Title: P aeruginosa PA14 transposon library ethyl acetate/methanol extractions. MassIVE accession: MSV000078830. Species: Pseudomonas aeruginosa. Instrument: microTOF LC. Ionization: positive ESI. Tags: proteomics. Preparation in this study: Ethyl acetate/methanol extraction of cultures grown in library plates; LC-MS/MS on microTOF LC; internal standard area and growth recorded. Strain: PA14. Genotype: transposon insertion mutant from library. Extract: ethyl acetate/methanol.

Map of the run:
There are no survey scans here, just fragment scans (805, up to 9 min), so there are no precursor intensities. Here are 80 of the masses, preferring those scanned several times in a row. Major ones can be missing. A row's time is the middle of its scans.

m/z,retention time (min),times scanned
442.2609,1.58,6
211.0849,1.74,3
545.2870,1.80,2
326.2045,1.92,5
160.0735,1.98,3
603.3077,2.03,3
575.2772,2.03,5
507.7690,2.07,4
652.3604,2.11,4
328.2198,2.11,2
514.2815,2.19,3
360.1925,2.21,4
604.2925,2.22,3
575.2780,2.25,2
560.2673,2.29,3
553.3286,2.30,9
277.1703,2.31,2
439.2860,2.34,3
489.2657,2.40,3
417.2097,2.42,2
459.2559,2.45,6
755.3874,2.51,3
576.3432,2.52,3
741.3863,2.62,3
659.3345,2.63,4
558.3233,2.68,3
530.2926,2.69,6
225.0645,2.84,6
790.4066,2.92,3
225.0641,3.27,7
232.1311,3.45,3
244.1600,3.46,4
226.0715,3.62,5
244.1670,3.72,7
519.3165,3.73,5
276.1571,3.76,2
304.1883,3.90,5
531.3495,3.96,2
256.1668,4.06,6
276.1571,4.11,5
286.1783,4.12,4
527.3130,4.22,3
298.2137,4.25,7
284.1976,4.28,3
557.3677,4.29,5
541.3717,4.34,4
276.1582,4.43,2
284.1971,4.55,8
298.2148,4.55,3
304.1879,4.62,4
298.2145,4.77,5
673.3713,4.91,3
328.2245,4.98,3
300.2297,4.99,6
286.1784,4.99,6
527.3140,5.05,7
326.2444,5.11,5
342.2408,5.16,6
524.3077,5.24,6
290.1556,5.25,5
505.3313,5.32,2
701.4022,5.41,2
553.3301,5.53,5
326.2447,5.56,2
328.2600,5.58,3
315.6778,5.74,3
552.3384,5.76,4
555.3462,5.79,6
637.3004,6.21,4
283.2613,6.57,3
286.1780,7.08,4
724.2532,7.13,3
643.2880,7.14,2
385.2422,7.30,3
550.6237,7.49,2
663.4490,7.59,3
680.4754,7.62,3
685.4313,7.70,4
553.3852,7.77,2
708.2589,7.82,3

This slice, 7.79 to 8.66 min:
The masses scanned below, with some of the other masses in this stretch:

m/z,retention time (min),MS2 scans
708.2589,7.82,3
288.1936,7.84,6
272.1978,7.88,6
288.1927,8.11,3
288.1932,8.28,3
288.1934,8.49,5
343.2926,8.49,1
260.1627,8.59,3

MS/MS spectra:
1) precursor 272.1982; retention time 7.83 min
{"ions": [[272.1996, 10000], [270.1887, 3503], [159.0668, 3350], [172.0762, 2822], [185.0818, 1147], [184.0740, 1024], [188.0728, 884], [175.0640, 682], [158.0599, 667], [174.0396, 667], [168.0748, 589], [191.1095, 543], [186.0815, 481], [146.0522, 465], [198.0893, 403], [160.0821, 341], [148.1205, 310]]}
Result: Tentatively 2-Nonylquinolin-4(1h)-One, CCCCCCCCCc1cc(=O)c2ccccc2[nH]1 (C18H25NO, [M+H]+).

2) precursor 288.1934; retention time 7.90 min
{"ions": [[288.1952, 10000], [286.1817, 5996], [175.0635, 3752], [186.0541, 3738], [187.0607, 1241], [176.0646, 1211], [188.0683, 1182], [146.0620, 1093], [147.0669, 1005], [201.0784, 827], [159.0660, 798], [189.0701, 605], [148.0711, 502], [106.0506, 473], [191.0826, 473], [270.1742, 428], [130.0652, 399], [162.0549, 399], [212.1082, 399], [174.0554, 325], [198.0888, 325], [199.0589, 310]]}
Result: Composition C18H26NO2+; not identified further.

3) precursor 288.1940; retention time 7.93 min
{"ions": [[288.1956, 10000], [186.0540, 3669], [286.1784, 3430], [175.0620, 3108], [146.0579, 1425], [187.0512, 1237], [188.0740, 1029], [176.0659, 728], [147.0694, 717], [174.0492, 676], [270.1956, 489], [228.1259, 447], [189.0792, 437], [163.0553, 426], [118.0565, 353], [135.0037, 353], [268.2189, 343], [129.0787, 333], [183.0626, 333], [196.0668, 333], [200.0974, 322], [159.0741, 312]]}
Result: Composition C18H26NO2+; not identified further.

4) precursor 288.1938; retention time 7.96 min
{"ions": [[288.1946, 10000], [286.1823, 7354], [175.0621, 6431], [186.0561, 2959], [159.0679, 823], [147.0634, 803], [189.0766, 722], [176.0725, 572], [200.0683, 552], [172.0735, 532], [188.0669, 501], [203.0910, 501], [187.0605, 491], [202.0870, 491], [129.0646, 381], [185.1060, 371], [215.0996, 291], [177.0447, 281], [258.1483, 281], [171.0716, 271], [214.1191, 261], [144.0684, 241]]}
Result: Best ion formula, uncertain: C18H26NO2+.

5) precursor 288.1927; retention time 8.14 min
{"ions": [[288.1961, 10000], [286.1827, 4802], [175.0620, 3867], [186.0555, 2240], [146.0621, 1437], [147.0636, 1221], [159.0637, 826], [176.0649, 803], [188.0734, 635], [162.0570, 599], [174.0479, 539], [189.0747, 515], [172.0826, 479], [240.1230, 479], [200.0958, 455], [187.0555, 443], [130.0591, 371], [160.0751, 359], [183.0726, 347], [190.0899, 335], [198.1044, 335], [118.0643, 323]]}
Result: Composition C18H26NO2+; not identified further.

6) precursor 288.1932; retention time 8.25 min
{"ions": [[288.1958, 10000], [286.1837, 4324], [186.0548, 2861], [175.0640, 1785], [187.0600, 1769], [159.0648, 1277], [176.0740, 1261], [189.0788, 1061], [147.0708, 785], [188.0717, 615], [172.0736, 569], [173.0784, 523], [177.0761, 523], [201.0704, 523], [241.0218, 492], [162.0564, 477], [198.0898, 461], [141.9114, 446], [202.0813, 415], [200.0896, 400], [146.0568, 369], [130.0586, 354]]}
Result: Best ion formula, uncertain: C18H26NO2+.

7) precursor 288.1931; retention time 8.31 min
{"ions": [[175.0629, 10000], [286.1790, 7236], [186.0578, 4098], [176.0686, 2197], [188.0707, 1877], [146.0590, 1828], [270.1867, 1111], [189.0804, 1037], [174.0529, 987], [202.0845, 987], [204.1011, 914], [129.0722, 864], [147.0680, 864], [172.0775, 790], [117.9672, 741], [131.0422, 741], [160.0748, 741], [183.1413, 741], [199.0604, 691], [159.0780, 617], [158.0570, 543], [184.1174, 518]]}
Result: Best ion formula, uncertain: C18H26NO2+.
Annotated peaks: 270.1867 C18H24NO+ loss of H2O; 204.1011 C12H14NO2+ loss of C6H12; 202.0845 C12H12NO2+ loss of C6H14; 188.0707 C11H10NO2+; 174.0529 C10H8NO2+; 172.0775 C11H10NO+; 160.0748 C10H10NO+; 146.0590 C9H8NO+

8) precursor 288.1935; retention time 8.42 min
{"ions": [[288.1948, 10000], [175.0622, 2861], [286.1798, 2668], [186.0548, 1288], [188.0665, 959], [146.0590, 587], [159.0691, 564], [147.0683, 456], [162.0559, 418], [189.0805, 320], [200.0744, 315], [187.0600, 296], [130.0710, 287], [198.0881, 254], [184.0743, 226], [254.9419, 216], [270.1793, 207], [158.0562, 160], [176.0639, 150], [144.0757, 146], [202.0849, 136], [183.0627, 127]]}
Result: Composition C18H26NO2+; not identified further.

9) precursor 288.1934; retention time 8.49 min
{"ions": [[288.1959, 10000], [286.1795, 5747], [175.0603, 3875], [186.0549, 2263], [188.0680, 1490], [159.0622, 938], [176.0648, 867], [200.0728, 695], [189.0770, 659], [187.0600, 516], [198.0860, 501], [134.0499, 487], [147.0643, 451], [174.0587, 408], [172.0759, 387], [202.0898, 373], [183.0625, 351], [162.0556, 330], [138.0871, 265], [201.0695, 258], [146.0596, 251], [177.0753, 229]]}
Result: Composition C18H26NO2+; not identified further.

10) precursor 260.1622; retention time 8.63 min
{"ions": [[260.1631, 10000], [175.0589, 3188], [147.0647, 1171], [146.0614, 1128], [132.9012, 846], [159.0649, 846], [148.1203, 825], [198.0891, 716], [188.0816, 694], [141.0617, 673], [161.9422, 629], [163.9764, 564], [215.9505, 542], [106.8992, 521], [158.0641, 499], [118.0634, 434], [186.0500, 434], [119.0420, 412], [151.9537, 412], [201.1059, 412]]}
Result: Best ion formula, uncertain: C16H22NO2+.

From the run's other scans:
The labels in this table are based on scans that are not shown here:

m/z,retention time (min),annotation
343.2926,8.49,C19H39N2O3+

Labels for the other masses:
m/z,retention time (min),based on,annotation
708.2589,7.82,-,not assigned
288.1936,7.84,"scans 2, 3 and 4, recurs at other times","probably C18H26NO2+ (perhaps background, or a peak's tail)"
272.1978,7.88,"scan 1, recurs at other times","tentatively 2-Nonylquinolin-4(1h)-One, C18H25NO [M+H]+ (perhaps background, or a peak's tail)"
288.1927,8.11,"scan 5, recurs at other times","probably C18H26NO2+ (perhaps background, or a peak's tail)"
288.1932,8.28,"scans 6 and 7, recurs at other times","tentatively C18H26NO2+ (perhaps background, or a peak's tail)"
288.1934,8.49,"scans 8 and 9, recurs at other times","probably C18H26NO2+ (perhaps background, or a peak's tail)"
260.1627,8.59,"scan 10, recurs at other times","tentatively C16H22NO2+ (perhaps background, or a peak's tail)"